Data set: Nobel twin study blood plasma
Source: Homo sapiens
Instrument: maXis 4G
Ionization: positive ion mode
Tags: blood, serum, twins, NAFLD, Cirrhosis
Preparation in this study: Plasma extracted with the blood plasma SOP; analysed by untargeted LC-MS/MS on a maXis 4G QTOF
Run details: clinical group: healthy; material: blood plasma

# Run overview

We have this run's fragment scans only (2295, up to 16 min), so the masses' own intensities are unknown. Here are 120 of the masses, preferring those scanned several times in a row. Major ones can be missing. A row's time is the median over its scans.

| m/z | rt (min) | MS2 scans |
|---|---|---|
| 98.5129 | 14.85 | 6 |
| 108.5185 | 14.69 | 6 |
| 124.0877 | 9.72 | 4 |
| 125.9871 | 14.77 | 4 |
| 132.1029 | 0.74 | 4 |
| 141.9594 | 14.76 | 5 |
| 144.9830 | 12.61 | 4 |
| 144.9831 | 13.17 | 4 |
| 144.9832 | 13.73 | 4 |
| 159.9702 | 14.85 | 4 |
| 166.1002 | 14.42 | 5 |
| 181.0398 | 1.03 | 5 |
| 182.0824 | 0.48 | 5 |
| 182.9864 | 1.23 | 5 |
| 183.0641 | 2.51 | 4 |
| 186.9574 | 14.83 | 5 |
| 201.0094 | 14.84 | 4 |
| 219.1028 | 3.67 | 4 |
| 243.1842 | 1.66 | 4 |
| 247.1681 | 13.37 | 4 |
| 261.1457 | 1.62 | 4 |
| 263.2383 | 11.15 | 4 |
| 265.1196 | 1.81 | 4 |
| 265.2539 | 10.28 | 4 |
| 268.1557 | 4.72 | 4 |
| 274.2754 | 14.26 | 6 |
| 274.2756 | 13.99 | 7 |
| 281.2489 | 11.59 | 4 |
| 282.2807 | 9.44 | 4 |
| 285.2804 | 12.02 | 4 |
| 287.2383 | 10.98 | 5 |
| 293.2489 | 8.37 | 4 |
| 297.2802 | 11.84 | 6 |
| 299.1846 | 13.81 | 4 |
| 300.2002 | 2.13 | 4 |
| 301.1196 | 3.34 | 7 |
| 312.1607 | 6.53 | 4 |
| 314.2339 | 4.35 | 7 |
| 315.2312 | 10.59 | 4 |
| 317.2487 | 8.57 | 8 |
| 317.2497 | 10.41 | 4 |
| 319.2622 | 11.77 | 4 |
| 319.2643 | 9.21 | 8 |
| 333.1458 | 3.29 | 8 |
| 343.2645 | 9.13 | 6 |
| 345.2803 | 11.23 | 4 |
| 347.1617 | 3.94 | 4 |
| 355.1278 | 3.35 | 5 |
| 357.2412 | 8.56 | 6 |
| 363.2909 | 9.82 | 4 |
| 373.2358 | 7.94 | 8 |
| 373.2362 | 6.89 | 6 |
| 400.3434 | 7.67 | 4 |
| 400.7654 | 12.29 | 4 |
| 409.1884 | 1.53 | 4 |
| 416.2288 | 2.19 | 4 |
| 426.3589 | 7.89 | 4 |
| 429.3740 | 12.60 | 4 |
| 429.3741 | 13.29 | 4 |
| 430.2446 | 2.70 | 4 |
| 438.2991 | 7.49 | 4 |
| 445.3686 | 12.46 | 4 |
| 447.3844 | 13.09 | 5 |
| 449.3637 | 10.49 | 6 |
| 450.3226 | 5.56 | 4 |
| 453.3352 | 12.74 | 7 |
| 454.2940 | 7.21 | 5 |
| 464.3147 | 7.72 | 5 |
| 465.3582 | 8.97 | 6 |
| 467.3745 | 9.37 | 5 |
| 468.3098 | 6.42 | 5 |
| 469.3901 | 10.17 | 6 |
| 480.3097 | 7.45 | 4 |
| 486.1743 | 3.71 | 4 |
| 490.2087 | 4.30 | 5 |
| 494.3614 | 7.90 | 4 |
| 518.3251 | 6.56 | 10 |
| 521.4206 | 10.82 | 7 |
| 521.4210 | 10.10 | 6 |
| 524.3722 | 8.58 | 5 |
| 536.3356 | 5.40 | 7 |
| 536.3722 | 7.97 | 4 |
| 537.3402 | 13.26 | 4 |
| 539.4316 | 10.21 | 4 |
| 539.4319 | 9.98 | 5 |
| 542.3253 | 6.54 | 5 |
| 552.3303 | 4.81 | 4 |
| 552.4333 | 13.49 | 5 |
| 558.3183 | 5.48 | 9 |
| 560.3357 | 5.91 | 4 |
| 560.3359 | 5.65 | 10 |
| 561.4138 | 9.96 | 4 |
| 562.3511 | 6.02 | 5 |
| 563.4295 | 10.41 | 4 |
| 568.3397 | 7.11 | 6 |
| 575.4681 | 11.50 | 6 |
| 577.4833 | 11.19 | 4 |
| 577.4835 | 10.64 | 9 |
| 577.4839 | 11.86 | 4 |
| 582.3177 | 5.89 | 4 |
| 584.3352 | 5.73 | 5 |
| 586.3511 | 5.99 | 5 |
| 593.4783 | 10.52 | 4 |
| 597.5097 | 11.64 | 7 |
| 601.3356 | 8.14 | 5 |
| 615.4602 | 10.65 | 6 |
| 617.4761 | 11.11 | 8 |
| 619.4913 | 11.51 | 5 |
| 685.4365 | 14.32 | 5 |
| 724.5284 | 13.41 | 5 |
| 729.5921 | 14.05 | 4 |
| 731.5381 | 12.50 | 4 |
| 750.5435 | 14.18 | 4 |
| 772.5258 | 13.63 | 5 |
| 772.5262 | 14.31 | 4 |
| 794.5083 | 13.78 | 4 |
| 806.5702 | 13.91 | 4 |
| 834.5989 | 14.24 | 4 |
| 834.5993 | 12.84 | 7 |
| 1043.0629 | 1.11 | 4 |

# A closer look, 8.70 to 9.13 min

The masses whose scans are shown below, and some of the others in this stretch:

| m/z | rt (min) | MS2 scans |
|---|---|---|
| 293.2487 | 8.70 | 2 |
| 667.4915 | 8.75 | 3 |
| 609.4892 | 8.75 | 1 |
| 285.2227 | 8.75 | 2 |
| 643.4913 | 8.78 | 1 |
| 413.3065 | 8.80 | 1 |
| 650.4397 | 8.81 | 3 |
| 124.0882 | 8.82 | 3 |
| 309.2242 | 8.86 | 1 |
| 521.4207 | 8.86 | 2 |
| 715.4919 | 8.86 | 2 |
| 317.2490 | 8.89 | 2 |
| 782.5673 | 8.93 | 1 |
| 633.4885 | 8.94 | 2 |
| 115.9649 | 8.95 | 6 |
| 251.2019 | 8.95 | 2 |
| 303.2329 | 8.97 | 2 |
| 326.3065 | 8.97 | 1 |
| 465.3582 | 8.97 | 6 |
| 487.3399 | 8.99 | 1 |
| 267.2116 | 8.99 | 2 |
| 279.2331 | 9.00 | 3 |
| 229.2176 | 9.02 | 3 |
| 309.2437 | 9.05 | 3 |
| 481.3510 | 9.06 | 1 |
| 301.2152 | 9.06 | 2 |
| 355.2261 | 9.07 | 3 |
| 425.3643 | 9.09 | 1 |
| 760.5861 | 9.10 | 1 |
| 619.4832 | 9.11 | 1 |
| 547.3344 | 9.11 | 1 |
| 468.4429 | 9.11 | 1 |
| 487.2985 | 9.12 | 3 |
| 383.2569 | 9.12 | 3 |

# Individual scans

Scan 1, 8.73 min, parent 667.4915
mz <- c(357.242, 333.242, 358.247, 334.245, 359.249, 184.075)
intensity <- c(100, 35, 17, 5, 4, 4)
Candidate ion formulas, none certain: C35H72O9P+ 0.22. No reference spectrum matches.

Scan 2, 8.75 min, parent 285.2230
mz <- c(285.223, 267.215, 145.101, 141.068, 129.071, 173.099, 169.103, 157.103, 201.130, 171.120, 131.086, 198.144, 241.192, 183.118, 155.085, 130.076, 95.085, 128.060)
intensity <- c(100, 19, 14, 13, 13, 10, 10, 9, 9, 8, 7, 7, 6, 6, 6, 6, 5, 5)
Tentative composition C20H29O+.

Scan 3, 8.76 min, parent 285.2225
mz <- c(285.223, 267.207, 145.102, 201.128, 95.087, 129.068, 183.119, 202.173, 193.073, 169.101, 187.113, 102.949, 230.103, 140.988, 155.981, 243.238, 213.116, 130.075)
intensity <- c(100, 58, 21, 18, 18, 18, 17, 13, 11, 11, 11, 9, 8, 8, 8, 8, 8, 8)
Tentative composition C20H29O+.

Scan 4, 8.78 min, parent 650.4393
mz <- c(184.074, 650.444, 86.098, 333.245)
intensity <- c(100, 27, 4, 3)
Tentatively the lipid PC 25:1;O (C33H64NO9P, [M+H]+). (p = 0.52).
Fragment ions: 650.444 = C33H65NO9P+ precursor; 184.074 = C5H15NO4P+; 86.098 = C5H12N+

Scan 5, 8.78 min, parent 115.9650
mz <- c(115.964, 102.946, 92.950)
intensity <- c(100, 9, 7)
Likely inorganic or metal-containing ion. This scan alone may not settle the call. (p = 0.75)

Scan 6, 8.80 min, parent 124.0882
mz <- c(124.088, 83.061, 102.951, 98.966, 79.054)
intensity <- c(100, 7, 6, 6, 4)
Tentative composition C6H10N3+. This scan alone may not settle the call.

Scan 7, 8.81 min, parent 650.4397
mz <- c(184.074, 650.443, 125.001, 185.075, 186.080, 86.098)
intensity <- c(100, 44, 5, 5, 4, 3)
Tentatively the lipid PC 25:1;O (C33H64NO9P, [M+H]+). (p = 0.52).
Fragment ions: 650.443 = C33H65NO9P+ precursor; 184.074 = C5H15NO4P+; 125.001 = C2H6O4P+

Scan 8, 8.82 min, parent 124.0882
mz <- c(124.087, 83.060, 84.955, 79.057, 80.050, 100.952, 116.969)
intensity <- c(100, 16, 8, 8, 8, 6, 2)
Ion formula C6H10N3+; adduct and structure open. This scan alone may not settle the call.

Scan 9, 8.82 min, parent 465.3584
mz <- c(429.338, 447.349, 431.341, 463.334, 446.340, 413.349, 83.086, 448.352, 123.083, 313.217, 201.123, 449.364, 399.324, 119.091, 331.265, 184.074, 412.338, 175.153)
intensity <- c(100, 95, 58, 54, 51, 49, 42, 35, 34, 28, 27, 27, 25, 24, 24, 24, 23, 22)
Ion formula C28H49O5+; adduct and structure open.

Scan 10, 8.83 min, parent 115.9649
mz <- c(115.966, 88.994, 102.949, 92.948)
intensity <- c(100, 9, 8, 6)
Likely inorganic or metal-containing ion. This scan alone may not settle the call. (p = 0.77)

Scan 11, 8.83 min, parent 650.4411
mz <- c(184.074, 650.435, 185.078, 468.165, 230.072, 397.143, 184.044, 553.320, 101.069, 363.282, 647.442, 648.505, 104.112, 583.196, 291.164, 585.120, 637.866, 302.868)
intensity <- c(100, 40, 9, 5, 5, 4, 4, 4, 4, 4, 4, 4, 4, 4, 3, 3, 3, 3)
Likely the lipid PC 25:1;O (C33H64NO9P, [M+H]+). (p = 0.74).
Fragment ions: 650.435 = C33H65NO9P+ precursor; 184.074 = C5H15NO4P+

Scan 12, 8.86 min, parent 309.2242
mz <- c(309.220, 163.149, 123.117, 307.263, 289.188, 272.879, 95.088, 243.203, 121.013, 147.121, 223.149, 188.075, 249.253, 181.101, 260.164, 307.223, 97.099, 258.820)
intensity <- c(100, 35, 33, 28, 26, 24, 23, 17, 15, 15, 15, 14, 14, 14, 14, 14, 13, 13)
No confident formula. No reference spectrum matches.

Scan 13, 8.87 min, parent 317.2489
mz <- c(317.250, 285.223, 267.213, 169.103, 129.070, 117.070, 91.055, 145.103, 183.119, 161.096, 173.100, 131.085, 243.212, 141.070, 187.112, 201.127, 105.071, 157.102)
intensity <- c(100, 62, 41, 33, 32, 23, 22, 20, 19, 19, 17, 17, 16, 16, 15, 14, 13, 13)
Ion formula C21H33O2+; adduct and structure open. (p = 0.99).
Fragment ions: 317.250 = C21H33O2+ precursor; 285.223 = C20H29O+; 267.213 = C20H27+; 243.212 = C18H27+; 201.127 = C14H17O+; 187.112 = C13H15O+; 169.103 = C13H13+; 161.096 = C11H13O+; 157.102 = C12H13+; 145.103 = C11H13+; 141.070 = C11H9+; 131.085 = C10H11+; 129.070 = C10H9+; 117.070 = C9H9+; 105.071 = C8H9+; 91.055 = C7H7+

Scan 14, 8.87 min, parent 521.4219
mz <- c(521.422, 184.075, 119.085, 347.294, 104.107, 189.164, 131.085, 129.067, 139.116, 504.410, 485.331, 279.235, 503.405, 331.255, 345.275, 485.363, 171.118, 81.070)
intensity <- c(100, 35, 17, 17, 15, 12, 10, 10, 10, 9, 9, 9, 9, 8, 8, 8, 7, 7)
By mass alone: 171.118 C13H15+, 104.107 C5H14NO+, 81.070 C6H9+. Possible markers: 104.107 (choline). No confident formula. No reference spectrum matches.

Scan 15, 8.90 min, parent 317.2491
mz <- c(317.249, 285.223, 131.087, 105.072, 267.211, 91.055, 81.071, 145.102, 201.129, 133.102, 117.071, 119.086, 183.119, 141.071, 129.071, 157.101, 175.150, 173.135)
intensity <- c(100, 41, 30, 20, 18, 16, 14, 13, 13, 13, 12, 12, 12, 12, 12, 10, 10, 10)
Ion formula C21H33O2+; adduct and structure open. (p = 0.99).
Fragment ions: 317.249 = C21H33O2+ precursor; 285.223 = C20H29O+; 267.211 = C20H27+; 201.129 = C14H17O+; 175.150 = C13H19+; 173.135 = C13H17+; 157.101 = C12H13+; 145.102 = C11H13+; 141.071 = C11H9+; 133.102 = C10H13+; 131.087 = C10H11+; 129.071 = C10H9+; 119.086 = C9H11+; 117.071 = C9H9+; 105.072 = C8H9+; 91.055 = C7H7+; 81.071 = C6H9+

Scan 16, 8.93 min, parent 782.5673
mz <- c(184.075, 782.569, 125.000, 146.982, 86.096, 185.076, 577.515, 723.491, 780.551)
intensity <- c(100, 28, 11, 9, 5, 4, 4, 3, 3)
Tentative composition C42H82NNaO8P+. (p = 0.87). Class: Glycerophospholipids. This scan alone may not settle the call.
Fragment ions: 782.569 = C42H82NNaO8P+ precursor; 146.982 = C2H5NaO4P+; 86.096 = C5H12N+

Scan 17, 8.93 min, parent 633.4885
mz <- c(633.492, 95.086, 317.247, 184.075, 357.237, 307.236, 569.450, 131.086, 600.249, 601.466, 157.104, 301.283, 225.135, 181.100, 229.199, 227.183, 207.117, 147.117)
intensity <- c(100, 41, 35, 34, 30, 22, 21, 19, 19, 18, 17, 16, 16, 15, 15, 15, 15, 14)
Possibly a dimer of the ion at 317.247. Neutral losses: CH4O to 601.466. By mass alone: 131.086 C10H11+. No confident formula. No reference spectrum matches.

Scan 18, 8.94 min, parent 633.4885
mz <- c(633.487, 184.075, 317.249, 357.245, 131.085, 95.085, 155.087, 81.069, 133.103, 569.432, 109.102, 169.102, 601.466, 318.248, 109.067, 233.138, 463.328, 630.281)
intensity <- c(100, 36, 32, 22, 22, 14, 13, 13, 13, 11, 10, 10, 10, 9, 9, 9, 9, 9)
Possibly a dimer of the ion at 317.249. Neutral losses: CH4O to 601.466. By mass alone: 169.102 C13H13+, 155.087 C12H11+, 133.103 C10H13+, 109.102 C8H13+, 109.067 C7H9O+. No confident formula. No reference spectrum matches.

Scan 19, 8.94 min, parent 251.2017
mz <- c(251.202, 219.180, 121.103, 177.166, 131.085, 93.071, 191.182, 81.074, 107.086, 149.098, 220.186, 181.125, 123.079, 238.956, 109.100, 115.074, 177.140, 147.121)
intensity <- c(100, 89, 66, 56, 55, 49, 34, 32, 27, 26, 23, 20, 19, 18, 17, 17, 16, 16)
Tentative composition C16H27O2+.

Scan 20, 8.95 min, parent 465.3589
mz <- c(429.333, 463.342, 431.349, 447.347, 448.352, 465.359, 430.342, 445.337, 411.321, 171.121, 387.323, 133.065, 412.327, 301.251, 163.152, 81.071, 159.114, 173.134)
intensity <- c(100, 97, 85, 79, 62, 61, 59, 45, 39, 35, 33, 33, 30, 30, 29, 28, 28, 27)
Tentative composition C28H49O5+.

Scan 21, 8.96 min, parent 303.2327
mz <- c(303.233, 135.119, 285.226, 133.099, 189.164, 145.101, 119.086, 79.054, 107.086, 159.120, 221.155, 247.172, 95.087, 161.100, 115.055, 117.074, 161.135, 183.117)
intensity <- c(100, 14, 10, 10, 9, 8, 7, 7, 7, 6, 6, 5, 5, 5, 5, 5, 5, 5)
Ion formula C20H31O2+; adduct and structure open.

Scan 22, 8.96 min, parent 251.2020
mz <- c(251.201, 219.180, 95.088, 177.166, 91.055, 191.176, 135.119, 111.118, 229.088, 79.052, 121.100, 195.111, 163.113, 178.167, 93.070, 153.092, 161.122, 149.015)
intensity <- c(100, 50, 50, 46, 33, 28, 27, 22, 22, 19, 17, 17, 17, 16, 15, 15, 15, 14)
Tentative composition C16H27O2+. Some main peaks are unassigned, so the spectrum may be mixed.

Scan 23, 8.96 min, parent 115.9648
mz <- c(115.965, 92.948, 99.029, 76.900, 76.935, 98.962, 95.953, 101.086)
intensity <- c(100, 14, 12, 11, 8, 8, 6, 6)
Likely inorganic or metal-containing ion. This scan alone may not settle the call. (p = 0.72)

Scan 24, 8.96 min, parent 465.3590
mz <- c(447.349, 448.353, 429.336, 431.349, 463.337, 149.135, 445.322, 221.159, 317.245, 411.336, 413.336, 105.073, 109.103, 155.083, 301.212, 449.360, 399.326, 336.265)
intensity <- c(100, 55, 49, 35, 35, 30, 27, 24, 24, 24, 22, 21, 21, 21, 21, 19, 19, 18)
Tentative composition C28H49O5+.

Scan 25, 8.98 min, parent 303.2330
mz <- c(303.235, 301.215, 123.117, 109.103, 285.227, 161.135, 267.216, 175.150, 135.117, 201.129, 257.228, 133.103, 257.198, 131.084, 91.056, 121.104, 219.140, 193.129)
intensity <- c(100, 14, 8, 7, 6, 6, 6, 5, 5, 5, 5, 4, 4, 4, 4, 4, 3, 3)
Ion formula C20H31O2+; adduct and structure open.

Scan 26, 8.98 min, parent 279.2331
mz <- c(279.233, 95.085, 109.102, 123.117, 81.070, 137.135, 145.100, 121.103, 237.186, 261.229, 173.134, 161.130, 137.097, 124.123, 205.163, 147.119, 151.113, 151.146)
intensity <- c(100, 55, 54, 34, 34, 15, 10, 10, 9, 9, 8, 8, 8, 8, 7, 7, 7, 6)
Likely the lipid FA 18:3 (C18H30O2, [M+H]+). (p = 0.79).
Fragment ions: 279.233 = C18H31O2+ precursor; 237.186 = C15H25O2+; 151.113 = C10H15O+; 137.097 = C9H13O+; 123.117 = C9H15+; 121.103 = C9H13+; 109.102 = C8H13+; 95.085 = C7H11+; 81.070 = C6H9+

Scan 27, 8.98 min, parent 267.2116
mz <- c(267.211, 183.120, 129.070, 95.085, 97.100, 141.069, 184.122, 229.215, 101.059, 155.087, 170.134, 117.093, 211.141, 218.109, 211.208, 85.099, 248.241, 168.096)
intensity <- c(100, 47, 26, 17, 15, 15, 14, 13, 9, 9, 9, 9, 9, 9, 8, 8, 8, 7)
Tentative composition C20H27+. This scan alone may not settle the call.

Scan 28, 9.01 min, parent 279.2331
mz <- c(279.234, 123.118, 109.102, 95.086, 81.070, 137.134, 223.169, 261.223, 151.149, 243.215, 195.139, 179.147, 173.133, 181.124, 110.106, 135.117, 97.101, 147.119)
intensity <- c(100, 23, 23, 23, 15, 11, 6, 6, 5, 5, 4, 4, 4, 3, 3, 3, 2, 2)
Ion formula C18H31O2+; adduct and structure open. (p = 1.00).
Fragment ions: 279.234 = C18H31O2+ precursor; 261.223 = C18H29O+; 223.169 = C14H23O2+; 195.139 = C12H19O2+; 181.124 = C11H17O2+; 151.149 = C11H19+; 147.119 = C11H15+; 137.134 = C10H17+; 135.117 = C10H15+; 123.118 = C9H15+; 109.102 = C8H13+; 97.101 = C7H13+; 95.086 = C7H11+; 81.070 = C6H9+

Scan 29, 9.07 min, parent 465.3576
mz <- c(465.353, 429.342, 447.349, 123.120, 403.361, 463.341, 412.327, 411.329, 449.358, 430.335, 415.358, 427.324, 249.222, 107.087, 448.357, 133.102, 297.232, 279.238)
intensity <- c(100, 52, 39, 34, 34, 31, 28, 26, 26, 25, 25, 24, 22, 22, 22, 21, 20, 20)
Neutral losses: H2O to 447.349, 3 H2O to 411.329. By mass alone: 133.102 C10H13+, 107.087 C8H11+. No confident formula. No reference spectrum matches.

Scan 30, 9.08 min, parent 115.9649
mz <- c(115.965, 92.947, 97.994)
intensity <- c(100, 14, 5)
Likely inorganic or metal-containing ion. This scan alone may not settle the call. (p = 0.78)

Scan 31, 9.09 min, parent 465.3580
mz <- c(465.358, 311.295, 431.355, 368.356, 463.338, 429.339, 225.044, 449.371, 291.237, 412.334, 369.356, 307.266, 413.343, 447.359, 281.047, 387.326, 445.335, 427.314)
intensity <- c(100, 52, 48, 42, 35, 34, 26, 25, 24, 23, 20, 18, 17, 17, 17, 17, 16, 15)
Ion formula C28H49O5+; adduct and structure open. This scan alone may not settle the call.

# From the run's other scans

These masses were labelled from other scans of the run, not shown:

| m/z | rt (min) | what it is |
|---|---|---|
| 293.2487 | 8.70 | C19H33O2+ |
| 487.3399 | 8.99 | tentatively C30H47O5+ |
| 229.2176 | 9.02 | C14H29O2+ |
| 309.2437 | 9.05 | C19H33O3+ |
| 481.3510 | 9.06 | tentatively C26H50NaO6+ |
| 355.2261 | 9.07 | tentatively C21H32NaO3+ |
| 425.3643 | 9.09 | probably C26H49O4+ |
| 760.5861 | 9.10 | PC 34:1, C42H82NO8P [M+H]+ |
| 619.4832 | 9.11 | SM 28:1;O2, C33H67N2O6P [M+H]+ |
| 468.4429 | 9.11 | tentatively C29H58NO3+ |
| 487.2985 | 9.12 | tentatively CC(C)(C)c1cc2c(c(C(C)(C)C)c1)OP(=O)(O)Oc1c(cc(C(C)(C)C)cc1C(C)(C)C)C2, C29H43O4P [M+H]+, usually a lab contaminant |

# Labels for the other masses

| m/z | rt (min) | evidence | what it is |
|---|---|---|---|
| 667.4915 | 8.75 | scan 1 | unknown |
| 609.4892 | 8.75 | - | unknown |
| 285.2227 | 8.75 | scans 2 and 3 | tentatively C20H29O+ |
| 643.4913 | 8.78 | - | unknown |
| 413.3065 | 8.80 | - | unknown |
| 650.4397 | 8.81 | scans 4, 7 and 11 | likely PC 25:1;O, C33H64NO9P [M+H]+ |
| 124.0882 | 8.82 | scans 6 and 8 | tentatively C6H10N3+ |
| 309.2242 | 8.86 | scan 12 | unknown |
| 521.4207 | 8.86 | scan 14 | unknown |
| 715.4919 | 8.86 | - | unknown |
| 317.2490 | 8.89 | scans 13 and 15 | C21H33O2+ |
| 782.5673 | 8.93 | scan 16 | tentatively C42H82NNaO8P+ |
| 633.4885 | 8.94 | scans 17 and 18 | unknown |
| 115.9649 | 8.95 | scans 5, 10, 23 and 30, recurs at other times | probably an inorganic or metal-containing ion (perhaps background, or a peak's tail) |
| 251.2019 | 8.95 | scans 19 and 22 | tentatively C16H27O2+ |
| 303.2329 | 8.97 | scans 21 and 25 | probably C20H31O2+ |
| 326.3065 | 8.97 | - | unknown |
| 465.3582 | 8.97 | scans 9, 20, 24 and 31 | probably C28H49O5+ |
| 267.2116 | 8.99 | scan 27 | tentatively C20H27+ |
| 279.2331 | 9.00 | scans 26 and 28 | likely FA 18:3, C18H30O2 [M+H]+ |
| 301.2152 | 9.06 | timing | probably [M+Na]+ of the molecule that gives 279.2331 (likely FA 18:3) |
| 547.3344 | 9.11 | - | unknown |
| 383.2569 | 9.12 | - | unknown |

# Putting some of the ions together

- At 9.00 min, 2 masses probably come from one molecule, likely FA 18:3 (C18H30O2): 279.2331 [M+H]+ and 301.2152 [M+Na]+.